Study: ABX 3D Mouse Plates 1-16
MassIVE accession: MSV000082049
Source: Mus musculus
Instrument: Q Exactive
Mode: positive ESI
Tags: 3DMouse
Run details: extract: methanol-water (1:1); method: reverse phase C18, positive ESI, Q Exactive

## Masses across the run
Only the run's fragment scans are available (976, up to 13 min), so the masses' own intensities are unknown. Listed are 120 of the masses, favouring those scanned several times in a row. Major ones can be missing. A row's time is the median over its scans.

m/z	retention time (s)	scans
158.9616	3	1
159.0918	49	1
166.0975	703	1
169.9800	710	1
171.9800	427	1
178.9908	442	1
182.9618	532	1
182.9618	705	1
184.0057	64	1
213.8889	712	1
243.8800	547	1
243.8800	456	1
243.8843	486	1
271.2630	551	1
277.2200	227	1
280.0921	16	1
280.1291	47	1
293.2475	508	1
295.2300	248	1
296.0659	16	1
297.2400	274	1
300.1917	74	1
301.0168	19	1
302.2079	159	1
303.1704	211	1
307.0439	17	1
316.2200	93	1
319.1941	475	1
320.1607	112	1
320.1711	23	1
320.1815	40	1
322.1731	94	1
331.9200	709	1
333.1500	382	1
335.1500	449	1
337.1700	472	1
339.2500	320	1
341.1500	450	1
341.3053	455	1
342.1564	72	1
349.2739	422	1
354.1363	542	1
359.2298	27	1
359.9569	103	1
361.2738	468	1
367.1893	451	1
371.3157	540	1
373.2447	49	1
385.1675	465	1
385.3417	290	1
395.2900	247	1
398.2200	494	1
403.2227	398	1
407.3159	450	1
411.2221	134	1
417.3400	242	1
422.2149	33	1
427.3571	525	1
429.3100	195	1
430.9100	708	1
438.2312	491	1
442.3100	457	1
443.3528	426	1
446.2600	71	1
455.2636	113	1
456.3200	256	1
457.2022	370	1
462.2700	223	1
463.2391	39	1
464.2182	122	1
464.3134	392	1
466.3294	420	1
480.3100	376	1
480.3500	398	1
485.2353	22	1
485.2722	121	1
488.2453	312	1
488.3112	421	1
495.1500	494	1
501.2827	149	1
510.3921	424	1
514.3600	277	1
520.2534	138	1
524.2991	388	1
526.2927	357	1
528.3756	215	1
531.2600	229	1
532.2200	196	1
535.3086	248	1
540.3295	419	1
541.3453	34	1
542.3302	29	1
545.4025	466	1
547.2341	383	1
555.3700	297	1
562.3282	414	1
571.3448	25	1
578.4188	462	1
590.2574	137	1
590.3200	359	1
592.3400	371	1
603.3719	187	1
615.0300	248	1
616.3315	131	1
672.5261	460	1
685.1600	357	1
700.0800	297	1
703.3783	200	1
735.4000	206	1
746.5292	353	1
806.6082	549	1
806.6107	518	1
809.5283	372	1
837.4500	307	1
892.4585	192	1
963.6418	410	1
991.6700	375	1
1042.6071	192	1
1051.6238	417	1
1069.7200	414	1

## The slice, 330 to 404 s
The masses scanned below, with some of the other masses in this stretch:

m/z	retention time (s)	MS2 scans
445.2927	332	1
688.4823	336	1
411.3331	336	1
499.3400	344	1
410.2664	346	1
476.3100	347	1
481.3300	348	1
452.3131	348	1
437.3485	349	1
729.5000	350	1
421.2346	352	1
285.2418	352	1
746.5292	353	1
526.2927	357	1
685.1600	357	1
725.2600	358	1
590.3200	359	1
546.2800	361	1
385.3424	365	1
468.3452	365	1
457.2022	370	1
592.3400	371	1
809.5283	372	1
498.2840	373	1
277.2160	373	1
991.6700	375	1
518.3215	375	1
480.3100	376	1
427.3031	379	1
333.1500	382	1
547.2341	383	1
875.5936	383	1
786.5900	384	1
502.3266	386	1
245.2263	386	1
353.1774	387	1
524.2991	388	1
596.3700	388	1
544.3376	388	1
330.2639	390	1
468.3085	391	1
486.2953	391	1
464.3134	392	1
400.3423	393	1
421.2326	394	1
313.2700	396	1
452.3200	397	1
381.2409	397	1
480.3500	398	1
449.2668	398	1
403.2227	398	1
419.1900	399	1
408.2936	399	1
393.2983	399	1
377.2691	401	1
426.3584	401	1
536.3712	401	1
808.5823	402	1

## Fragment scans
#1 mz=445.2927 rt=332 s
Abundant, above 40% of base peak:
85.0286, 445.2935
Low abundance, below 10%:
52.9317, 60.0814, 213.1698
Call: The ion is C25H42NaO5+. Another ion of the same compound would help confirm this. Confidence 0.97.
Fragment ions: 85.0286: C4H5O2+; 445.2935: C25H42NaO5+ precursor

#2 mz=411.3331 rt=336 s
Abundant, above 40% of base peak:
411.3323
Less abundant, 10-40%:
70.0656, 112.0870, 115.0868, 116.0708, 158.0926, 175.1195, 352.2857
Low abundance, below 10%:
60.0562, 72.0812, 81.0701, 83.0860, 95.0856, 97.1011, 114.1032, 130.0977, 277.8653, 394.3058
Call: C22H42N4O3, [M+H]+: FA 16:1 amide of arginine or an isomer (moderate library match).
Fragment ions: 70.0656: C4H8N+; 72.0812: C4H10N+; 81.0701: C6H9+; 83.0860: C6H11+; 95.0856: C7H11+; 97.1011: C7H13+; 112.0870: C5H10N3+; 114.1032: C5H12N3+; 115.0868: C5H11N2O+; 116.0708: C5H10NO2+; 130.0977: C5H12N3O+; 158.0926: C6H12N3O2+; 175.1195: C6H15N4O2+; 352.2857: C21H38NO3+ (loss of CH5N3); 411.3323: C22H43N4O3+ precursor

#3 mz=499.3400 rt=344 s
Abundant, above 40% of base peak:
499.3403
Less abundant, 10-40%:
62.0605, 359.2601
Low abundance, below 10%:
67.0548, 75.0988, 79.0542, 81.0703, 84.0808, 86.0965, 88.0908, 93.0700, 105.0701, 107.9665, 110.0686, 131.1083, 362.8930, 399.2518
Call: Low-mass fragments fit 105.0701 C8H9+, 93.0700 C7H9+, 86.0965 C5H12N+, 84.0808 C5H10N+, 81.0703 C6H9+, 79.0542 C6H7+, 67.0548 C5H7+, 62.0605 C2H8NO+. Often a marker: 86.0965 (leucine or isoleucine immonium), 84.0808 (lysine or pipecolate immonium); isomers are possible. Formula: undetermined. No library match.

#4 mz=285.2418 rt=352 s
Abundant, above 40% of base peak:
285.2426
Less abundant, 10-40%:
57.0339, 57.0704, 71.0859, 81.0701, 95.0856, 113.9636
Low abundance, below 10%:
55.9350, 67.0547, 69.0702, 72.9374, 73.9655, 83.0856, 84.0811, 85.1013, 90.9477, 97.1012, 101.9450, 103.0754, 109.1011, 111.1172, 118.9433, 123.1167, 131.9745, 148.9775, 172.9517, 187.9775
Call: The ion is C17H33O3+. Confidence 0.98.
Fragment ions: 57.0339: C3H5O+; 57.0704: C4H9+; 67.0547: C5H7+; 69.0702: C5H9+; 71.0859: C5H11+; 81.0701: C6H9+; 83.0856: C6H11+; 85.1013: C6H13+; 95.0856: C7H11+; 97.1012: C7H13+; 103.0754: C5H11O2+; 109.1011: C8H13+; 111.1172: C8H15+; 123.1167: C9H15+; 285.2426: C17H33O3+ precursor

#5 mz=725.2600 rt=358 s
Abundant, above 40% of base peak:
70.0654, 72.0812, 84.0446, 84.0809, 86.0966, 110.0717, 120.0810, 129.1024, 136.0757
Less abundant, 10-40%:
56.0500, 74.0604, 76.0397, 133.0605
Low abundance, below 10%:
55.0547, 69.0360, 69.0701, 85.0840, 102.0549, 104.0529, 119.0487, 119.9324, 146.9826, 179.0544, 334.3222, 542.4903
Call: Low-mass fragments fit 136.0757 C8H10NO+, 129.1024 C6H13N2O+, 120.0810 C8H10N+, 110.0717 C5H8N3+, 102.0549 C4H8NO2+, 86.0966 C5H12N+, 84.0809 C5H10N+, 84.0446 C4H6NO+, 76.0397 C2H6NO2+, 74.0604 C3H8NO+, 72.0812 C4H10N+, 70.0654 C4H8N+, 69.0701 C5H9+, 56.0500 C3H6N+. Often a marker: 136.0757 (tyrosine immonium), 120.0810 (phenylalanine immonium), 110.0717 (histidine immonium); isomers are possible. Formula: undetermined. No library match.

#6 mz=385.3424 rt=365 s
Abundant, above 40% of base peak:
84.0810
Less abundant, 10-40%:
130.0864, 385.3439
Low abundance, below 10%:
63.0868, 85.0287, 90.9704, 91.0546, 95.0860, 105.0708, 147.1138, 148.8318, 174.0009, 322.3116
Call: Ion C22H45N2O3+, likely [M+H]+ of C22H44N2O3; structure open. Confidence 0.97. Class: Carboxylic acids and derivatives.
Structure candidates for C22H44N2O3 [M+H]+, most likely first: 2-amino-6-(hexadecanoylamino)hexanoic acid, CCCCCCCCCCCCCCCC(=O)NCCCCC(N)C(=O)O: 0.18; Lys-C16:0, CCCCCCCCCCCCCCCC(=O)NC(CCCCN)C(=O)O: 0.12; something else: 0.70
Fragment ions: 84.0810: C5H10N+; 85.0287: C4H5O2+; 130.0864: C6H12NO2+; 147.1138: C6H15N2O2+; 322.3116: C21H40NO+ (loss of CH5NO2); 385.3439: C22H45N2O3+ precursor

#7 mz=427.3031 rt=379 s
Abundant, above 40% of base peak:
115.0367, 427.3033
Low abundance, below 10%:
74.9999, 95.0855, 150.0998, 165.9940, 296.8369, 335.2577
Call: Ion C22H44NaO6+, likely [M+Na]+ of C22H44O6; structure open. Confidence 0.96.
Fragment ions: 115.0367: C3H8NaO3+; 335.2577: C21H35O3+; 427.3033: C22H44NaO6+ precursor

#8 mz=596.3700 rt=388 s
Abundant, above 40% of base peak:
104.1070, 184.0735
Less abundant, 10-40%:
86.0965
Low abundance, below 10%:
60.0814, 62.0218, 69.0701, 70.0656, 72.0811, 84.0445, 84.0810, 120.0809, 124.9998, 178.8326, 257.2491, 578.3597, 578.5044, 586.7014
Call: Level 3: LPC 24:6 | C32H54NO7P | [M+H]+. The chain is known only by its carbons and double bonds.
Fragment ions: 60.0814: C3H10N+; 70.0656: C4H8N+; 72.0811: C4H10N+; 86.0965: C5H12N+; 104.1070: C5H14NO+; 124.9998: C2H6O4P+; 184.0735: C5H15NO4P+

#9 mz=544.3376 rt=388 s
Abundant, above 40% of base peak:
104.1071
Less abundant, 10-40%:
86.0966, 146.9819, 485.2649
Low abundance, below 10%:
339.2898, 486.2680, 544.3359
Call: [M+Na]+ of LPC 18:1, C26H52NO7P; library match, given at the level the spectrum supports. Compound class: lysophosphatidylcholine.
Fragment ions: 86.0966: C5H12N+; 104.1071: C5H14NO+; 146.9819: C2H5NaO4P+; 339.2898: C21H39O3+; 485.2649: C23H43NaO7P+ (loss of C3H9N); 544.3359: C26H52NNaO7P+ precursor

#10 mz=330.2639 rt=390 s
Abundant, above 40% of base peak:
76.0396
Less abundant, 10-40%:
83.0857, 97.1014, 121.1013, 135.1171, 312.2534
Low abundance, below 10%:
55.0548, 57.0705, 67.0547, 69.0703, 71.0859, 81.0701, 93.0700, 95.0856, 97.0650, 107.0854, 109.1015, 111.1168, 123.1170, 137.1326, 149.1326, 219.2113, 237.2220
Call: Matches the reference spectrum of 3-hydroxyhexadecanoyl glycine. Formula C18H35NO4, ion [M+H]+, structure C(CCCC)CCCCCCCCC(O)CC(=O)NCC(=O)O. Chain, branch and double-bond positions are not determined.
Fragment ions: 55.0548: C4H7+; 57.0705: C4H9+; 67.0547: C5H7+; 69.0703: C5H9+; 71.0859: C5H11+; 76.0396: C2H6NO2+; 81.0701: C6H9+; 83.0857: C6H11+; 93.0700: C7H9+; 95.0856: C7H11+; 97.0650: C6H9O+; 97.1014: C7H13+; 107.0854: C8H11+; 109.1015: C8H13+; 111.1168: C8H15+; 121.1013: C9H13+; 123.1170: C9H15+; 135.1171: C10H15+; 137.1326: C10H17+; 149.1326: C11H17+; 219.2113: C16H27+; 237.2220: C16H29O+ (loss of C2H7NO3); 312.2534: C18H34NO3+ (loss of H2O)

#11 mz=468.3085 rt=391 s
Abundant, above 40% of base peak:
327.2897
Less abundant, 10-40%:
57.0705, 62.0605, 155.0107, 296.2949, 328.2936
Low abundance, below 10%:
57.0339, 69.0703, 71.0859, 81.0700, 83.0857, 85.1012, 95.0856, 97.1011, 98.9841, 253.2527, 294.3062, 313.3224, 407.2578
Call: Level 3: LPE 17:0 | C22H46NO7P | [M+H]+. Branching and the place of the chain on the backbone are not determined.
Fragment ions: 57.0705: C4H9+; 62.0605: C2H8NO+; 71.0859: C5H11+; 81.0700: C6H9+; 83.0857: C6H11+; 85.1012: C6H13+; 95.0856: C7H11+; 155.0107: C3H8O5P+; 296.2949: C19H38NO+; 327.2897: C20H39O3+

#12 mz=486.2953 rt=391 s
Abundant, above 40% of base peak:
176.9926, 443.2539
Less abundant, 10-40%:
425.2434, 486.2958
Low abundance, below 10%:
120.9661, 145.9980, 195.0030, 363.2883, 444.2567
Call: [M+Na]+ of LPE O-18:2, C23H46NO6P. Confidence 0.90.
Fragment ions: 145.9980: C2H6NNaO3P+; 176.9926: C3H7NaO5P+; 195.0030: C3H9NaO6P+; 425.2434: C21H39NaO5P+ (loss of C2H7NO); 443.2539: C21H41NaO6P+ (loss of C2H5N); 486.2958: C23H46NNaO6P+ precursor

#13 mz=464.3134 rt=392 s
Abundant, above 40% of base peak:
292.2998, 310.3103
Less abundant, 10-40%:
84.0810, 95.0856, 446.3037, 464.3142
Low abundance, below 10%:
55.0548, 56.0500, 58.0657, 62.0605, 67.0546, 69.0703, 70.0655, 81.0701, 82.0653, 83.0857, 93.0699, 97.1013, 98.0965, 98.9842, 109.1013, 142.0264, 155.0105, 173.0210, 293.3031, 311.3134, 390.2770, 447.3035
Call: Elutes with scan 12, and together they fit one molecule, C23H46NO6P, as [M+Na]+ there and [M+H]+ here. The ion is then C23H47NO6P+.
Structure candidates for C23H46NO6P [M+H]+, most likely first: CCCCCC=CCC=CCCCCCCCCNCCOP(=O)(O)OCC(O)CO (in silico): 0.13; something else: 0.87
Fragment ions: 67.0546: C5H7+; 69.0703: C5H9+; 70.0655: C4H8N+; 81.0701: C6H9+; 83.0857: C6H11+; 84.0810: C5H10N+; 95.0856: C7H11+; 98.9842: H4O4P+; 109.1013: C8H13+; 155.0105: C3H8O5P+; 292.2998: C20H38N+; 310.3103: C20H40NO+; 390.2770: C20H41NO4P+ (loss of C3H6O2); 446.3037: C23H45NO5P+ (loss of H2O); 464.3142: C23H47NO6P+ precursor

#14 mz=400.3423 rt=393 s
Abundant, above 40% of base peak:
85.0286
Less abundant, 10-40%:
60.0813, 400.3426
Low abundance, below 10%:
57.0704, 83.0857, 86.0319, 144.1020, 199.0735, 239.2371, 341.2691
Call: The ion is C23H46NO4+. Confidence 1.00. Class: Fatty Acyls.
Fragment ions: 57.0704: C4H9+; 60.0813: C3H10N+; 85.0286: C4H5O2+; 341.2691: C20H37O4+ (loss of C3H9N); 400.3426: C23H46NO4+ precursor

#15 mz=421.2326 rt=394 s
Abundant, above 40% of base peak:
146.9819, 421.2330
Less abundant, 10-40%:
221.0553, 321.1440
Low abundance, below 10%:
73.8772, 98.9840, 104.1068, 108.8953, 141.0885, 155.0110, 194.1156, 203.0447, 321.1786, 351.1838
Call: Ion C18H39NaO7P+, likely [M+Na]+ of C18H39O7P; structure open. Confidence 0.99. Class: Organic phosphoric acids and derivatives.
Structure candidates for C18H39O7P [M+Na]+, most likely first: Tri(butoxyethyl)phosphate, CCCCOCCOP(=O)(OCCOCCCC)OCCOCCCC: 0.17; something else: 0.83
Fragment ions: 141.0885: C6H14NaO2+; 146.9819: C2H5NaO4P+; 203.0447: C6H13NaO4P+; 221.0553: C6H15NaO5P+; 321.1440: C12H27NaO6P+; 421.2330: C18H39NaO7P+ precursor

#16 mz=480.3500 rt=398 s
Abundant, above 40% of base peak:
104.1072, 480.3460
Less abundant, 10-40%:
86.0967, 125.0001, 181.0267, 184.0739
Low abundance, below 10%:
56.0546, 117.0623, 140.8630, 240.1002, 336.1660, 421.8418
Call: Low-mass fragments fit 104.1072 C5H14NO+, 86.0967 C5H12N+. Often a marker: 104.1072 (choline); isomers are possible. Formula: undetermined. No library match.

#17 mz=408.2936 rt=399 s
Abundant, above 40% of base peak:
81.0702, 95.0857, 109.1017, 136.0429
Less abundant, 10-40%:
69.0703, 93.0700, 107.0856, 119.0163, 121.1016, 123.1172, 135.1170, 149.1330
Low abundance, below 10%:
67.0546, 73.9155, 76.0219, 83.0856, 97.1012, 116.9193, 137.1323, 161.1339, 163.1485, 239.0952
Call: Ion C24H42NO2S+, likely [M+H]+ of C24H41NO2S; structure open. Confidence 0.98. Class: Prenol lipids.
Structure candidates for C24H41NO2S [M+H]+, most likely first: COC(=O)C(N)CSCC=C(C)CCC=C(C)CCC=C(C)CCC=C(C)C: 0.37; COC(=O)C(CS)NCC=C(C)CCC=C(C)CCC=C(C)CCC=C(C)C: 0.04; COC(=O)C(N)CSC(C=C(C)CCC=C(C)C)CC=C(C)CCC=C(C)C: 0.03; something else: 0.56
Fragment ions: 67.0546: C5H7+; 69.0703: C5H9+; 76.0219: C2H6NS+; 81.0702: C6H9+; 83.0856: C6H11+; 93.0700: C7H9+; 95.0857: C7H11+; 97.1012: C7H13+; 107.0856: C8H11+; 109.1017: C8H13+; 119.0163: C4H7O2S+; 121.1016: C9H13+; 123.1172: C9H15+; 135.1170: C10H15+; 136.0429: C4H10NO2S+; 137.1323: C10H17+; 149.1330: C11H17+; 163.1485: C12H19+

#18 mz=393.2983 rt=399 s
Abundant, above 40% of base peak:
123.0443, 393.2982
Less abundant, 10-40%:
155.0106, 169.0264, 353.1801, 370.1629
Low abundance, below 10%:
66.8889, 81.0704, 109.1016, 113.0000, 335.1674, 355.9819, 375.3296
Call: Ion formula probably C22H42NaO4+. Confidence 0.56.
Structure candidates for C22H42O4 [M+Na]+, most likely first: Docosanedioate, O=C(O)CCCCCCCCCCCCCCCCCCCCC(=O)O: 0.32; 2-(2-hydroxyethoxy)ethyl (Z)-octadec-9-enoate, CCCCCCCCC=CCCCCCCCC(=O)OCCOCCO: 0.04; something else: 0.64
Fragment ions: 81.0704: C6H9+; 109.1016: C8H13+; 123.0443: C7H7O2+; 393.2982: C22H42NaO4+ precursor

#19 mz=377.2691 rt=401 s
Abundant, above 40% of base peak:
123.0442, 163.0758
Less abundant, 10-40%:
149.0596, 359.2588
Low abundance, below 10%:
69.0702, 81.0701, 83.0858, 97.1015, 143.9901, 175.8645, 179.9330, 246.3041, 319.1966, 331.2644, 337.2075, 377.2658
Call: The ion is C23H37O4+. Confidence 0.99.
Fragment ions: 69.0702: C5H9+; 81.0701: C6H9+; 83.0858: C6H11+; 97.1015: C7H13+; 123.0442: C7H7O2+; 149.0596: C9H9O2+; 163.0758: C10H11O2+; 331.2644: C22H35O2+ (loss of CH2O2); 359.2588: C23H35O3+ (loss of H2O); 377.2658: C23H37O4+ precursor

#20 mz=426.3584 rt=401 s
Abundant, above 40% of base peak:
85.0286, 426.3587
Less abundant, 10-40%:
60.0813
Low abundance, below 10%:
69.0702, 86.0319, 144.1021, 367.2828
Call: The ion is C25H48NO4+. Confidence 1.00. Class: Fatty Acyls.
Fragment ions: 60.0813: C3H10N+; 85.0286: C4H5O2+; 426.3587: C25H48NO4+ precursor

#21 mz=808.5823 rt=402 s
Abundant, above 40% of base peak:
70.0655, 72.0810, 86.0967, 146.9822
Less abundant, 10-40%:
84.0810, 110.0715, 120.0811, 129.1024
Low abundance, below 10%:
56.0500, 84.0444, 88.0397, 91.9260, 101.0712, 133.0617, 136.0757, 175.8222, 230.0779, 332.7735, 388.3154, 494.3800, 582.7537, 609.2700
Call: A weak lead: PC 36:2, C44H84NO8P, [M+Na]+. Confidence 0.52.
Fragment ions: 56.0500: C3H6N+; 70.0655: C4H8N+; 72.0810: C4H10N+; 84.0444: C4H6NO+; 84.0810: C5H10N+; 86.0967: C5H12N+; 88.0397: C3H6NO2+; 120.0811: C8H10N+; 133.0617: C7H10NaO+; 136.0757: C8H10NO+; 146.9822: C2H5NaO4P+

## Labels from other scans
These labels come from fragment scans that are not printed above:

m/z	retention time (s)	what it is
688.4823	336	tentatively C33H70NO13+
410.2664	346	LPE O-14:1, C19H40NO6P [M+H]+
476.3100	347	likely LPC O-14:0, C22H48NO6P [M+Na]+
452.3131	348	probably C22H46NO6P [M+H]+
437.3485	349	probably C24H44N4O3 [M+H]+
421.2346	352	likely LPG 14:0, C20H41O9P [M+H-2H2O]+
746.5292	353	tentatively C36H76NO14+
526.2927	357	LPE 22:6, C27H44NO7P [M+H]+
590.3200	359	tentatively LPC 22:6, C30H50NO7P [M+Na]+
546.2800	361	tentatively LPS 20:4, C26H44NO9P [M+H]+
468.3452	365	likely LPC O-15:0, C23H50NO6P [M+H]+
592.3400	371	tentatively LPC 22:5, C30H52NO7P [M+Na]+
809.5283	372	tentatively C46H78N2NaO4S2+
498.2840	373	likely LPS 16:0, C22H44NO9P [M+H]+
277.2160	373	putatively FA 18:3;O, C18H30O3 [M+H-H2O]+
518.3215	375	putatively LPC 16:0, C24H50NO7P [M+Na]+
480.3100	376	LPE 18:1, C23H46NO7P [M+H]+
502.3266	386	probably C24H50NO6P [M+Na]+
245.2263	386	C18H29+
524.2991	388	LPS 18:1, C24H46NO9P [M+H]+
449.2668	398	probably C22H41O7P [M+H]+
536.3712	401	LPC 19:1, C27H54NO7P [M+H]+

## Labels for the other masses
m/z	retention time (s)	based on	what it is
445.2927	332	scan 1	probably C25H42NaO5+
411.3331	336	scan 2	tentatively FA 16:1 amide of arginine or an isomer, C22H42N4O3 [M+H]+
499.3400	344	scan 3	unassigned
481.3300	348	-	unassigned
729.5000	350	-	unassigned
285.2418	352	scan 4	C17H33O3+
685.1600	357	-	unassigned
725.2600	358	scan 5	unassigned
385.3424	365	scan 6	probably C22H44N2O3 [M+H]+
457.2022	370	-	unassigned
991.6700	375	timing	probably [2M+H]+ of the molecule that gives 518.3215 (putatively LPC 16:0)
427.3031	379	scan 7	probably C22H44O6 [M+Na]+
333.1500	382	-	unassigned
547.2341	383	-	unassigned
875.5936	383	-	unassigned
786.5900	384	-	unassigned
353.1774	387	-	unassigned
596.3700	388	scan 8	LPC 24:6, C32H54NO7P [M+H]+
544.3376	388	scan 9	putatively LPC 18:1, C26H52NO7P [M+Na]+
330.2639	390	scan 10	putatively 3-hydroxyhexadecanoyl glycine or an isomer, C18H35NO4 [M+H]+
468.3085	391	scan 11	LPE 17:0, C22H46NO7P [M+H]+
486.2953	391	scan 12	LPE O-18:2, C23H46NO6P [M+Na]+
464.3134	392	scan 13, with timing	probably [M+H]+ of the molecule that gives 486.2953 (LPE O-18:2)
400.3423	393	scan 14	C23H46NO4+
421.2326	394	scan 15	probably C18H39O7P [M+Na]+
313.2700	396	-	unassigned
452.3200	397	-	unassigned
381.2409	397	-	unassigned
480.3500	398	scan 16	unassigned
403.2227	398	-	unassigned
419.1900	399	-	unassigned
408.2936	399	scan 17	probably C24H41NO2S [M+H]+
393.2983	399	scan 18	tentatively C22H42NaO4+
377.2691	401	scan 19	C23H37O4+
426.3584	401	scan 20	C25H48NO4+
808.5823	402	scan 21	tentatively PC 36:2, C44H84NO8P [M+Na]+

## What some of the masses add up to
- At 375 s, 2 masses probably come from one molecule, putatively LPC 16:0 (C24H50NO7P): 518.3215 [M+Na]+ and 991.6700 [2M+H]+.
- At 391 s, 2 masses probably come from one molecule, LPE O-18:2 (C23H46NO6P): 486.2953 [M+Na]+ and 464.3134 [M+H]+.